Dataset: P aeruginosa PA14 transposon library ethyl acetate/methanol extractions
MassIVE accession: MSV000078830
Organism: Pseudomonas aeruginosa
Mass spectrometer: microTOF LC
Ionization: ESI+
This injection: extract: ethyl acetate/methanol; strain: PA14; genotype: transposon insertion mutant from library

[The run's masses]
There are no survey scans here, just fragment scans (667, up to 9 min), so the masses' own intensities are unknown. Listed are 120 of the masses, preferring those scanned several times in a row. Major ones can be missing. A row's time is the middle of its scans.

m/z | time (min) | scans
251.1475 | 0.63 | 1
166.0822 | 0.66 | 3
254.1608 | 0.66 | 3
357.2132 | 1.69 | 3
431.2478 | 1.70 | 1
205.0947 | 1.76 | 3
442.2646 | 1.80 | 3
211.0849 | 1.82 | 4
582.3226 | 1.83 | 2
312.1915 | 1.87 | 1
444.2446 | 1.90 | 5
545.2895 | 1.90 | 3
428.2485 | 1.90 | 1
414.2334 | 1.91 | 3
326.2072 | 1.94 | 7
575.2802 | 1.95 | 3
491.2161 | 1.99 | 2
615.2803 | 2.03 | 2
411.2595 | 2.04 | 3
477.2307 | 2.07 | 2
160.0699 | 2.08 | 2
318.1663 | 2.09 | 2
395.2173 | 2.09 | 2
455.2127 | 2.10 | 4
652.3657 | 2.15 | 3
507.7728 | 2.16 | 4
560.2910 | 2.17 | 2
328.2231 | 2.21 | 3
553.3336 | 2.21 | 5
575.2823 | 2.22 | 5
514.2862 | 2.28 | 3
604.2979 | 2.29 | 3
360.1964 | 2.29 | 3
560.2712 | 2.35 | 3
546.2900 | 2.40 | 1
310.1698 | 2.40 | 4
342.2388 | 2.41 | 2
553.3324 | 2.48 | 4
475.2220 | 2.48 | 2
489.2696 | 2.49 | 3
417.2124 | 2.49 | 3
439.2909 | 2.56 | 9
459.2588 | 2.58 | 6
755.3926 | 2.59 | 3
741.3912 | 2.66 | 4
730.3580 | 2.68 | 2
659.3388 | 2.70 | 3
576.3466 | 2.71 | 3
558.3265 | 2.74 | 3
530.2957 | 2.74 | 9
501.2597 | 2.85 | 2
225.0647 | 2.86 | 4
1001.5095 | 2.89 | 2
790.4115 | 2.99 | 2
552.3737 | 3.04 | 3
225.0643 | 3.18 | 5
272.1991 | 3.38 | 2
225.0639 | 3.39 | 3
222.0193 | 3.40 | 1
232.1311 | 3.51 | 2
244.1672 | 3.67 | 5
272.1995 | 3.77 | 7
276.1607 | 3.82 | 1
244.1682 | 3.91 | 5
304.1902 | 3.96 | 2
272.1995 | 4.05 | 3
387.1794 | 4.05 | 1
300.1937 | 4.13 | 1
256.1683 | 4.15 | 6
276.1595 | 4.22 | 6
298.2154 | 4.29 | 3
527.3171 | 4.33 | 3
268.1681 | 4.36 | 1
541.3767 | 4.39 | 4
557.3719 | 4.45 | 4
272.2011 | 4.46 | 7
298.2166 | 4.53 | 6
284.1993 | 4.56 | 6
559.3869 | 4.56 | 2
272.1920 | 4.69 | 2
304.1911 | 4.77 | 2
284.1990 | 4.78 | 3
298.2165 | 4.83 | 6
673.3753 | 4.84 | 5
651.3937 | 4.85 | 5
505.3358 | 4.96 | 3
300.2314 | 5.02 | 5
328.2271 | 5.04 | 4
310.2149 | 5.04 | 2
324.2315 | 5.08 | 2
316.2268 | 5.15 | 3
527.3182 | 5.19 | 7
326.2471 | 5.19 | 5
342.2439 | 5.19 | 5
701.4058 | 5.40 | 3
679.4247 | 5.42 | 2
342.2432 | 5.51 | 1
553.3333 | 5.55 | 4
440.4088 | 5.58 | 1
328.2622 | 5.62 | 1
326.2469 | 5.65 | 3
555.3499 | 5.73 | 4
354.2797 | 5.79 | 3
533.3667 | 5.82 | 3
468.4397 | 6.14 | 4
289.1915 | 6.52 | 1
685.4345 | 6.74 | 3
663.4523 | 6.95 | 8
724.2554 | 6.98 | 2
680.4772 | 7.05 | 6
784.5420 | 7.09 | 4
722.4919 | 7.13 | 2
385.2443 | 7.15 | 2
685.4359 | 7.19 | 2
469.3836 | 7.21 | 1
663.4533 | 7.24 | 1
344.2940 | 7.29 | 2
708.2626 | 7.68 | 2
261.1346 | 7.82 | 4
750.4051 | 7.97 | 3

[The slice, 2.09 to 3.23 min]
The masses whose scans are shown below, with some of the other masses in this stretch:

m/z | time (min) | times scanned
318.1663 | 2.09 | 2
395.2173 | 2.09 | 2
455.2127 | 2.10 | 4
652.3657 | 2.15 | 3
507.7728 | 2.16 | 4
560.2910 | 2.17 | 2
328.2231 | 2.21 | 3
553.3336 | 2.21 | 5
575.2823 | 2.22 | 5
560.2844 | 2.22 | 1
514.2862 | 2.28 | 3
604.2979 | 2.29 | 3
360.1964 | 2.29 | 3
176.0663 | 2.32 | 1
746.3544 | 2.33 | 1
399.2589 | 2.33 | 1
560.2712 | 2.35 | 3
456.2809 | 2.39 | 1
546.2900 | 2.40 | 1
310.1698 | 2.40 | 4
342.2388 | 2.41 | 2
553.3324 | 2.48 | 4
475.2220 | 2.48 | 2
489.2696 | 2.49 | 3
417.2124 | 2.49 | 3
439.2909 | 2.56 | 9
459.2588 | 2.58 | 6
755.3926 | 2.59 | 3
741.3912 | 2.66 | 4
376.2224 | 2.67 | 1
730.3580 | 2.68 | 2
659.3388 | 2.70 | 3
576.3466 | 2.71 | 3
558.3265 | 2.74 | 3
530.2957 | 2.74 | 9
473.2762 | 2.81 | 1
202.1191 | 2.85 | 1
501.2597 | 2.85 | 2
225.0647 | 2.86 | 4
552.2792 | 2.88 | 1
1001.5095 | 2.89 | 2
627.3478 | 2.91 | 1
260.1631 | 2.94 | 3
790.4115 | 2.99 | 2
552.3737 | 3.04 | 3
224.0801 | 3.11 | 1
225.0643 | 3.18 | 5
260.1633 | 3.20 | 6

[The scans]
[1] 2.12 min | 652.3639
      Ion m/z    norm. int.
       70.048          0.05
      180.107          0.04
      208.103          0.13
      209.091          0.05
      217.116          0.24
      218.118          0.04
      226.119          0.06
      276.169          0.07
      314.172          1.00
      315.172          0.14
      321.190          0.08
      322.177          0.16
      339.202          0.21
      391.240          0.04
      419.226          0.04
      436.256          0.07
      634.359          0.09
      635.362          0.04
Likely formula C30H49N7O9 ([M+H]+, ion C30H50N7O9+). Estimated probability 0.89. Likely class: Polypeptides.
Fragment ions:
- 208.103 C5H14N5O4+
- 209.091 C10H13N2O3+
- 226.119 C10H16N3O3+
- 391.240 C18H35N2O7+
- 634.359 C30H48N7O8+ (loss of H2O)
Possible structures for C30H49N7O9 [M+H]+ (probability):
- CC(C)CC(NC(=O)C1CCCN1C(=O)C(N)CCC(N)=O)C(=O)N1CCCC1C(=O)N1CCCC1C(=O)NC(C(=O)O)C(C)O (in silico): 0.13
- other: 0.87

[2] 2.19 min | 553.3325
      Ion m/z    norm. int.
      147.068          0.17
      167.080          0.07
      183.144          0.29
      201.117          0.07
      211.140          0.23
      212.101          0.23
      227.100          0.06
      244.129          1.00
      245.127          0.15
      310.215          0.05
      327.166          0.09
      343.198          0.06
[M+H]+ of C26H44N6O7; a weak lead is CC(C)CC(N)C(=O)N1CCCC1C(=O)NC(C(=O)N1CCCC1C(=O)NC(CCC(N)=O)C(=O)O)C(C)C or something close to it. Estimated probability 0.51.
Fragment ions:
- 147.068 C7H7N4+
- 211.140 C6H19N4O4+
- 227.100 C5H15N4O6+
- 244.129 C10H18N3O4+
- 327.166 C14H23N4O5+
Possible structures for C26H44N6O7 [M+H]+ (probability):
- CC(C)CC(N)C(=O)N1CCCC1C(=O)NC(C(=O)N1CCCC1C(=O)NC(CCC(N)=O)C(=O)O)C(C)C: 0.43
- CCC(C)C(N)C(=O)N1CCCC1C(=O)NC(C(=O)N1CCCC1C(=O)NC(CCC(N)=O)C(=O)O)C(C)C (in silico): 0.07
- other: 0.50

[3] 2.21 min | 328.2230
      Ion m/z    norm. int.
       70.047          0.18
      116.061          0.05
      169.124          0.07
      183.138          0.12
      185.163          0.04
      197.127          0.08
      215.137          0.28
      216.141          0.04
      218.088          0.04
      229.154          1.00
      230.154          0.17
Likely formula C16H29N3O4 ([M+H]+, ion C16H30N3O4+). This scan alone may not settle the call. Estimated probability 0.71.
Fragment ions:
- 169.124 C10H17O2+
- 183.138 C11H19O2+
- 185.163 C10H21N2O+
- 197.127 C10H17N2O2+
- 215.137 C10H19N2O3+
- 229.154 C11H21N2O3+ (loss of C5H9NO)
- 230.154 C15H20NO+
Possible structures for C16H29N3O4 [M+H]+ (probability):
- Ile-Pro-Val, CCC(C)C(N)C(=O)N1CCCC1C(=O)NC(C(=O)O)C(C)C: 0.17
- CCC(C)C(NC(=O)C1CCCN1C(=O)C(N)C(C)C)C(=O)O: 0.08
- Diprotin B, CC(C)CC(NC(=O)C1CCCN1C(=O)C(N)C(C)C)C(=O)O: 0.04
- Leu-Pro-Val, CC(C)CC(N)C(=O)N1CCCC1C(=O)NC(C(=O)O)C(C)C: 0.03
- other: 0.68

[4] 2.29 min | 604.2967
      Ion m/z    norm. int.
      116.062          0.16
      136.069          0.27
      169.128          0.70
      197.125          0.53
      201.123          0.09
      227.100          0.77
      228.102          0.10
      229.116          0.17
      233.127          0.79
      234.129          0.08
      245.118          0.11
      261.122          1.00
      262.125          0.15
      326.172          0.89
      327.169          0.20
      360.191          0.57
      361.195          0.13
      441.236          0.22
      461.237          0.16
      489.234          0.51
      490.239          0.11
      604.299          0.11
[M+H]+ of C29H41N5O9; probably beta-casochemotide-1, CC(C)C(NC(=O)C1CCCN1C(=O)C(N)Cc1ccc(O)cc1)C(=O)NC(CCC(=O)O)C(=O)N1CCCC1C(=O)O or a near isomer. Estimated probability 0.73. Likely class: Polypeptides.
Fragment ions:
- 197.125 C5H17N4O4+
- 201.123 C9H17N2O3+
- 233.127 C13H17N2O2+
- 245.118 C15H17O3+
- 461.237 C23H33N4O6+
- 489.234 C24H33N4O7+
- 604.299 C29H42N5O9+ precursor

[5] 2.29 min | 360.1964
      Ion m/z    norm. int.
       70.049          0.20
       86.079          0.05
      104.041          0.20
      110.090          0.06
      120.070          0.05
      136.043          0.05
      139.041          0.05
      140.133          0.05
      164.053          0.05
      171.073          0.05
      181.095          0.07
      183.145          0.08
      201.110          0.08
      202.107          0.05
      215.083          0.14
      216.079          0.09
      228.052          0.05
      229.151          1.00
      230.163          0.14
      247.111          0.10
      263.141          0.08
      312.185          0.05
Tentative composition C16H30N3O4S+. This scan alone may not settle the call. Estimated probability 0.71.
Fragment ions:
- 136.043 C4H10NO2S+
- 164.053 C9H10NS+
- 202.107 C9H16NO4+
- 215.083 C9H15N2O2S+
- 216.079 C8H14N3O2S+
- 230.163 C14H20N3+
- 247.111 C10H19N2O3S+
Possible structures for C16H29N3O4S [M+H]+ (probability):
- Met-Pro-Ile, CCC(C)C(NC(=O)C1CCCN1C(=O)C(N)CCSC)C(=O)O: 0.24
- Met-Pro-Leu, CSCCC(N)C(=O)N1CCCC1C(=O)NC(CC(C)C)C(=O)O: 0.06
- CSCCC(N)C(=O)N1CCC(C(=O)NC(C(=O)O)C(C)C)CC1: 0.04
- other: 0.66

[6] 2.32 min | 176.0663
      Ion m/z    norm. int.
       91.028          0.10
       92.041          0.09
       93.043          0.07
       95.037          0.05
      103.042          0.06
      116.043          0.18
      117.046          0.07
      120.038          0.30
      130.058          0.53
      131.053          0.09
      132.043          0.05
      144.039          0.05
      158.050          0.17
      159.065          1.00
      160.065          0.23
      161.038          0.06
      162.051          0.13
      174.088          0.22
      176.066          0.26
Tentative composition C5H10N3O4+. May be an in-source fragment.

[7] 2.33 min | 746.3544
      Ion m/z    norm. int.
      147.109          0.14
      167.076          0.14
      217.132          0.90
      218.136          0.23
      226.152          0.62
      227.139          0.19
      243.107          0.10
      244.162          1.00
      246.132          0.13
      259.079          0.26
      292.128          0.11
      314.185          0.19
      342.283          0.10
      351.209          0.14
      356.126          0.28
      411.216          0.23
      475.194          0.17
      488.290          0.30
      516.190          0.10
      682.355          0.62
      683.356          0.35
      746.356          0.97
Likely formula C35H51N7O9S ([M+H]+, ion C35H52N7O9S+). This scan alone may not settle the call. Estimated probability 0.76.
Fragment ions:
- 217.132 C13H17N2O+
- 227.139 C11H19N2O3+
- 746.356 C35H52N7O9S+ precursor
Possible structures for C35H51N7O9S [M+H]+ (probability):
- CS(=O)CCC(NC(=O)C1CCC(=O)N1)C(=O)N1CCCC1C(=O)NC(Cc1ccccc1)C(=O)N1CCCC1C(=O)NC(CCCCN)C(=O)O (in silico): 0.14
- other: 0.86

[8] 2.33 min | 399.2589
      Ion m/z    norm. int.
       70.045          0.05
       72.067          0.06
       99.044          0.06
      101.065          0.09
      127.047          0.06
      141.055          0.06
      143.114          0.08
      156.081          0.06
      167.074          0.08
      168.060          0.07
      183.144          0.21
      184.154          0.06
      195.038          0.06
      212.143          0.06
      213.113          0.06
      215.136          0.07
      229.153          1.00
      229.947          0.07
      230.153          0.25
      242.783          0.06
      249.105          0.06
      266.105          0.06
Tentative composition C19H35N4O5+. Estimated probability 0.61.
Fragment ions:
- 99.044 C5H7O2+
- 141.055 C7H9O3+
- 156.081 C11H10N+
- 168.060 C3H10N3O5+
- 195.038 C8H7N2O4+
- 212.143 C15H18N+
- 229.153 C11H21N2O3+

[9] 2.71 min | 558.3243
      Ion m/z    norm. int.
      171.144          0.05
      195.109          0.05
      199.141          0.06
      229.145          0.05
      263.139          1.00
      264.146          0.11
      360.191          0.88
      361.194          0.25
[M+H]+ of C29H43N5O6; probably CC(C)C(N)C(=O)NC(C(=O)N1CCCC1C(=O)N1CCCC1C(=O)NC(Cc1ccccc1)C(=O)O)C(C)C or a near isomer. Estimated probability 0.76. Likely class: Polypeptides.
Fragment ions:
- 195.109 C5H15N4O4+
- 263.139 C14H19N2O3+

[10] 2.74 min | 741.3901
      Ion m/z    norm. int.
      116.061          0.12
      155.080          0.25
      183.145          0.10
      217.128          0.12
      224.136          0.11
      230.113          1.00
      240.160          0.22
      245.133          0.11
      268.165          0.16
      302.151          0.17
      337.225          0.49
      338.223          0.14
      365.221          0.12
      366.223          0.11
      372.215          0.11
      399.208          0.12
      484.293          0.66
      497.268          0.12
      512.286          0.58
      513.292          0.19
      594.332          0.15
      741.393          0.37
Likely formula C36H52N8O9 ([M+H]+, ion C36H53N8O9+). This scan alone may not settle the call. Estimated probability 0.77.
Fragment ions:
- 224.136 C6H18N5O4+
- 240.160 C13H22NO3+
- 741.393 C36H53N8O9+ precursor
Possible structures for C36H52N8O9 [M+H]+ (probability):
- CCC(C)C(NC(=O)C1CCCN1C(=O)CNC(=O)C1CCCN1C(=O)C(N)Cc1ccccc1)C(=O)N1CCCC1C(=O)NC(CC(N)=O)C(=O)O: 0.45
- other: 0.55

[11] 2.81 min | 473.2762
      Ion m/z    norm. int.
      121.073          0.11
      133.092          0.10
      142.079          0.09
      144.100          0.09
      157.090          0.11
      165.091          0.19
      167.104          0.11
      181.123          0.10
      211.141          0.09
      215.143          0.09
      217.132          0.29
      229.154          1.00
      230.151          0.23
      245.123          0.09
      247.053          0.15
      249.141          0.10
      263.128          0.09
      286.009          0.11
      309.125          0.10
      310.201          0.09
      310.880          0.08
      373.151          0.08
Likely formula C25H36N4O5 ([M+H]+, ion C25H37N4O5+). Estimated probability 0.88. Likely class: Polypeptides. This scan alone may not settle the call.
Fragment ions:
- 165.091 C10H13O2+
- 167.104 C5H15N2O4+
- 181.123 C11H17O2+
- 211.141 C6H19N4O4+
- 215.143 C15H19O+
- 229.154 C11H21N2O3+
- 230.151 C10H20N3O3+
- 245.123 C9H17N4O4+
- 249.141 C17H17N2+
- 263.128 C15H19O4+
- 310.201 C17H28NO4+
- 373.151 C18H21N4O5+
Possible structures for C25H36N4O5 [M+H]+ (probability):
- CCC(C)C(NC(=O)C1CCCN1C(=O)C(Cc1ccccc1)NC(=O)C1CCCN1)C(=O)O (in silico): 0.15
- CC(C)CC(NC(=O)C1CCCN1C(=O)C(Cc1ccccc1)NC(=O)C1CCCN1)C(=O)O (in silico): 0.03
- other: 0.82

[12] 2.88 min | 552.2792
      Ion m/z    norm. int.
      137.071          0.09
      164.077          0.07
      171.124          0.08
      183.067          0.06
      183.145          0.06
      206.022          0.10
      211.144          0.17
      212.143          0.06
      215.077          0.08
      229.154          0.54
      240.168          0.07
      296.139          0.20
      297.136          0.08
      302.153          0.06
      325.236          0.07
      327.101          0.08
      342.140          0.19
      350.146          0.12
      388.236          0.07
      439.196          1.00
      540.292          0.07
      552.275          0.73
Likely formula C27H39N5O6 ([M+Na]+, ion C27H39N5NaO6+). This scan alone may not settle the call. Estimated probability 0.75.
Fragment ions:
- 137.071 C7H9N2O+
- 171.124 C7H15N4O+
- 327.101 C17H15N2O5+
- 552.275 C27H39N5NaO6+ precursor
Possible structures for C27H39N5O6 [M+Na]+ (probability):
- CC(C)CC(NC(=O)C1CCCN1C(=O)C(Cc1ccccc1)NC(=O)C1CCCN1C(=O)CN)C(=O)O: 0.04
- CCC(C)C(NC(=O)C1CCCN1C(=O)C(Cc1ccccc1)NC(=O)C1CCCN1C(=O)CN)C(=O)O: 0.04
- CCC(C)C(NC(=O)C1CCCN1C(=O)C(Cc1ccccc1)NC(=O)CNC(=O)C1CCCN1)C(=O)O (in silico): 0.04
- other: 0.88

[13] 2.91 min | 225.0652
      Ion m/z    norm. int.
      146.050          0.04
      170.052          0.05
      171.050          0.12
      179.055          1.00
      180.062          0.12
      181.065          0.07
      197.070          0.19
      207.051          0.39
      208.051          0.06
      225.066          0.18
phenazine-1-carboxylic acid, O=C(O)c1cccc2nc3ccccc3nc12; C13H8N2O2, [M+H]+. No standard was run. Some main peaks are unassigned, so the spectrum may be mixed.

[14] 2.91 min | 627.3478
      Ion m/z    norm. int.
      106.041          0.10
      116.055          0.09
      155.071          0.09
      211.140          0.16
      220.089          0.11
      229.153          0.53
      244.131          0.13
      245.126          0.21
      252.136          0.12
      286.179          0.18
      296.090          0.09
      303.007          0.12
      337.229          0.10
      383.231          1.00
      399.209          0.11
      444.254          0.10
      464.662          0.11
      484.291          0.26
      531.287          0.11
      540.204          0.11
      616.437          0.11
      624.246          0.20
Tentative composition C32H47N6O7+. Estimated probability 0.65.
Fragment ions:
- 106.041 C5H4N3+
- 155.071 C8H11O3+
- 211.140 C6H19N4O4+
- 229.153 C11H21N2O3+
- 337.229 C22H29N2O+
Possible structures for C32H46N6O7 [M+H]+ (probability):
- Isoleucine, L-prolyl-phenylalanyl-prolylglycyl-prolyl-, CCC(C)C(NC(=O)C1CCCN1C(=O)CNC(=O)C1CCCN1C(=O)C(Cc1ccccc1)NC(=O)C1CCCN1)C(=O)O: 0.38
- other: 0.62

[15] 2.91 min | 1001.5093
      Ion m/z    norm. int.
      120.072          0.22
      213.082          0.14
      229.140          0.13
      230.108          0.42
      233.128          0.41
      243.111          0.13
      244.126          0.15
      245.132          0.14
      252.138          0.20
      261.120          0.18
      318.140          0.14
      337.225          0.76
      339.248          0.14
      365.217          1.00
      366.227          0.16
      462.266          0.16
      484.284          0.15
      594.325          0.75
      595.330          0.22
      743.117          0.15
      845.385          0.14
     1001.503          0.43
Tentative composition C50H69N10O12+. Estimated probability 0.62.
Fragment ions:
- 229.140 C8H17N6O2+
- 252.138 C17H18NO+
- 1001.503 C50H69N10O12+ precursor
Possible structures for C50H68N10O12 [M+H]+ (probability):
- CCC(C)C(NC(=O)C1CCCN1C(=O)CNC(=O)C1CCCN1C(=O)C(Cc1ccccc1)NC(=O)C1CCCN1C(=O)C(N)Cc1ccc(O)cc1)C(=O)N1CCCC1C(=O)NC(CC(N)=O)C(=O)O: 0.31
- other: 0.69

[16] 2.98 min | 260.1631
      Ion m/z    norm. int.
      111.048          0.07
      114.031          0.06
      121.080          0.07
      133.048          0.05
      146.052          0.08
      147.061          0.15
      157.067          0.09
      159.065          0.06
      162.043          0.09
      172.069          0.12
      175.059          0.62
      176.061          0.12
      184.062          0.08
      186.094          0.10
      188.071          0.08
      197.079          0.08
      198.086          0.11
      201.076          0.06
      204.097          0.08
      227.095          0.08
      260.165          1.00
Tentative composition C16H22NO2+. Some main peaks are unassigned, so the spectrum may be mixed.

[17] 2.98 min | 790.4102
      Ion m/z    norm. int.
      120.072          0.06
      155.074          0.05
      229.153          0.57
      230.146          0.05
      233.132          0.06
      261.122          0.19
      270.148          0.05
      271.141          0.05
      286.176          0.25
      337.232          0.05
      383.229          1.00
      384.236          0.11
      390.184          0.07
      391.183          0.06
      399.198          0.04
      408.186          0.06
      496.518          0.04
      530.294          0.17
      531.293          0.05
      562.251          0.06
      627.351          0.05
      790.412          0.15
[M+H]+ of C41H55N7O9; a weak lead is CCC(C)C(NC(=O)C1CCCN1C(=O)CNC(=O)C1CCCN1C(=O)C(Cc1ccccc1)NC(=O)C1CCCN1C(=O)C(N)Cc1ccc(O)cc1)C(=O)O or something close to it. Estimated probability 0.64.
Fragment ions:
- 229.153 C11H21N2O3+
- 233.132 C18H17+
- 790.412 C41H56N7O9+ precursor

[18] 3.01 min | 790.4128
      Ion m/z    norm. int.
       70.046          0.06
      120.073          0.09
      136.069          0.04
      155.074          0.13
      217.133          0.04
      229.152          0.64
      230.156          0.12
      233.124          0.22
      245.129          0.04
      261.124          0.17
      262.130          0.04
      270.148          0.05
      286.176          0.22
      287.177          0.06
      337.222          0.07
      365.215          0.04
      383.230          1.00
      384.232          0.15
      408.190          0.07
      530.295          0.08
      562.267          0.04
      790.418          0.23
[M+H]+ of C41H55N7O9; a weak lead is CCC(C)C(NC(=O)C1CCCN1C(=O)CNC(=O)C1CCCN1C(=O)C(Cc1ccccc1)NC(=O)C1CCCN1C(=O)C(N)Cc1ccc(O)cc1)C(=O)O or something close to it. Estimated probability 0.69.
Fragment ions:
- 217.133 C13H17N2O+
- 229.152 C11H21N2O3+
- 233.124 C8H17N4O4+
- 245.129 C14H17N2O2+
- 261.124 C14H17N2O3+
- 790.418 C41H56N7O9+ precursor

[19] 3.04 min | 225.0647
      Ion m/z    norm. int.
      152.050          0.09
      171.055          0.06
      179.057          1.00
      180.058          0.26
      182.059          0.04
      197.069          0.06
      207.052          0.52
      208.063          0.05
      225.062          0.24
Composition C13H9N2O2+; not identified further. This scan alone may not settle the call.

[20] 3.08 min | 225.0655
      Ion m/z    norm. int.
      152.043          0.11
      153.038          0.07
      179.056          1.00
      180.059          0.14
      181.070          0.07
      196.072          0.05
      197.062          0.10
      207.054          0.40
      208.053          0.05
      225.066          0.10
phenazine-1-carboxylic acid, O=C(O)c1cccc2nc3ccccc3nc12; C13H8N2O2, [M+H]+. No standard was run.

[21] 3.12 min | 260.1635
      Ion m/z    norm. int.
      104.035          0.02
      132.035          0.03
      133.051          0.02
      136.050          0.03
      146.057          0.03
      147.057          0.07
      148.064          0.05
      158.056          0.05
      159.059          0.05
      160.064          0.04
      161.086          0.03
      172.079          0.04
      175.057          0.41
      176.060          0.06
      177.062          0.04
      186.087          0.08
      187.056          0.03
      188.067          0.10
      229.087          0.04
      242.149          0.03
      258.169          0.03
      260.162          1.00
Tentative composition C16H22NO2+.

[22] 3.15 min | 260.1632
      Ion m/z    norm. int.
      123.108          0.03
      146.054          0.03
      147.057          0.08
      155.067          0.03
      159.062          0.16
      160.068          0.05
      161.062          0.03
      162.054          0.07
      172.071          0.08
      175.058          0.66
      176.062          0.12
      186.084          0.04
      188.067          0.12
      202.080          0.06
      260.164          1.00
Likely formula C16H21NO2 ([M+H]+, ion C16H22NO2+). Some main peaks are unassigned, so the spectrum may be mixed.

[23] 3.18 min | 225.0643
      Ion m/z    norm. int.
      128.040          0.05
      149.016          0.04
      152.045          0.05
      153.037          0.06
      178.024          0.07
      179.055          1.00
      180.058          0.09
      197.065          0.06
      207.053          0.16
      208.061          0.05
Tentative composition C13H9N2O2+. This scan alone may not settle the call.

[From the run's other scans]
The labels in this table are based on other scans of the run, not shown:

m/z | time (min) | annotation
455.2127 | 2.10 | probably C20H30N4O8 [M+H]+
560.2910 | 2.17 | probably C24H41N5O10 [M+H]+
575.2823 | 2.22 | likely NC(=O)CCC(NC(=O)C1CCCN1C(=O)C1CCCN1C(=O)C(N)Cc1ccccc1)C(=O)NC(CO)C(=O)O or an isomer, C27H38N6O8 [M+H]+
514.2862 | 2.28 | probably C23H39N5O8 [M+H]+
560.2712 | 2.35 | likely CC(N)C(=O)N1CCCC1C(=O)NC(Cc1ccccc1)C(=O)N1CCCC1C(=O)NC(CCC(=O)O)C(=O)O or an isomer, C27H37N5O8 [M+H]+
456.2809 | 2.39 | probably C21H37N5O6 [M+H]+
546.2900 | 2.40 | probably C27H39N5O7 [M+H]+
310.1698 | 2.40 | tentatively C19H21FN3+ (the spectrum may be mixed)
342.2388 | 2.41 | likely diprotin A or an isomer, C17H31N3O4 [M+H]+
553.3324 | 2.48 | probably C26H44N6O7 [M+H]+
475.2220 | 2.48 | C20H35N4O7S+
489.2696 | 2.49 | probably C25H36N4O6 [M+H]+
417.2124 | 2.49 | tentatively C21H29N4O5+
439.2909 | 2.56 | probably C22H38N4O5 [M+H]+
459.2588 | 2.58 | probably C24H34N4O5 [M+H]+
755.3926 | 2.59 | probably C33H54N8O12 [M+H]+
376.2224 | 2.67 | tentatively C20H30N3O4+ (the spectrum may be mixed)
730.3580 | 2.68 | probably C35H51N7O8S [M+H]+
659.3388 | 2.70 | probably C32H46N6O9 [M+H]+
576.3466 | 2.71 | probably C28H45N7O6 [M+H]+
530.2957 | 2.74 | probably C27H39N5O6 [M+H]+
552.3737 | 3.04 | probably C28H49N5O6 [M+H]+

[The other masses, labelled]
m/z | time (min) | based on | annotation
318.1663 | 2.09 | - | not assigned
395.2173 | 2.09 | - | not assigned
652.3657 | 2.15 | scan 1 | probably C30H49N7O9 [M+H]+
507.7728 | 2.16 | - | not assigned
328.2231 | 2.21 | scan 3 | probably C16H29N3O4 [M+H]+
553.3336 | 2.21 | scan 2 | tentatively CC(C)CC(N)C(=O)N1CCCC1C(=O)NC(C(=O)N1CCCC1C(=O)NC(CCC(N)=O)C(=O)O)C(C)C or an isomer, C26H44N6O7 [M+H]+
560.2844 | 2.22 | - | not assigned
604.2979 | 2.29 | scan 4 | likely beta-casochemotide-1 or an isomer, C29H41N5O9 [M+H]+
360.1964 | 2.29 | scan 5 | tentatively C16H30N3O4S+
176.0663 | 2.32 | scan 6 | tentatively C5H10N3O4+
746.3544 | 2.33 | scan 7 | probably C35H51N7O9S [M+H]+
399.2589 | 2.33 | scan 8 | tentatively C19H35N4O5+
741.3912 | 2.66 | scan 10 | probably C36H52N8O9 [M+H]+
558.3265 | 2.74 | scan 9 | likely CC(C)C(N)C(=O)NC(C(=O)N1CCCC1C(=O)N1CCCC1C(=O)NC(Cc1ccccc1)C(=O)O)C(C)C or an isomer, C29H43N5O6 [M+H]+
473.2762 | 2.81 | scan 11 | probably C25H36N4O5 [M+H]+
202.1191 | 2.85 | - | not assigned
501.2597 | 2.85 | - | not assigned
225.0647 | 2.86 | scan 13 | likely phenazine-1-carboxylic acid, C13H8N2O2 [M+H]+ (the spectrum may be mixed)
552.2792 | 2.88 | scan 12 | probably C27H39N5O6 [M+Na]+
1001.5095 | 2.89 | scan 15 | tentatively C50H69N10O12+
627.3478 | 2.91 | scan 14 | tentatively C32H47N6O7+
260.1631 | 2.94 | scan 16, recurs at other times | tentatively C16H22NO2+ (the spectrum may be mixed) (perhaps background, or a peak's tail)
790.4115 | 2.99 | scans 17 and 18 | tentatively CCC(C)C(NC(=O)C1CCCN1C(=O)CNC(=O)C1CCCN1C(=O)C(Cc1ccccc1)NC(=O)C1CCCN1C(=O)C(N)Cc1ccc(O)cc1)C(=O)O or an isomer, C41H55N7O9 [M+H]+
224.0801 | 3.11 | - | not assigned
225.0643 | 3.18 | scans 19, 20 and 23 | likely phenazine-1-carboxylic acid, C13H8N2O2 [M+H]+
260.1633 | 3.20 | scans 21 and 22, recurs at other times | probably C16H21NO2 [M+H]+ (the spectrum may be mixed) (perhaps background, or a peak's tail)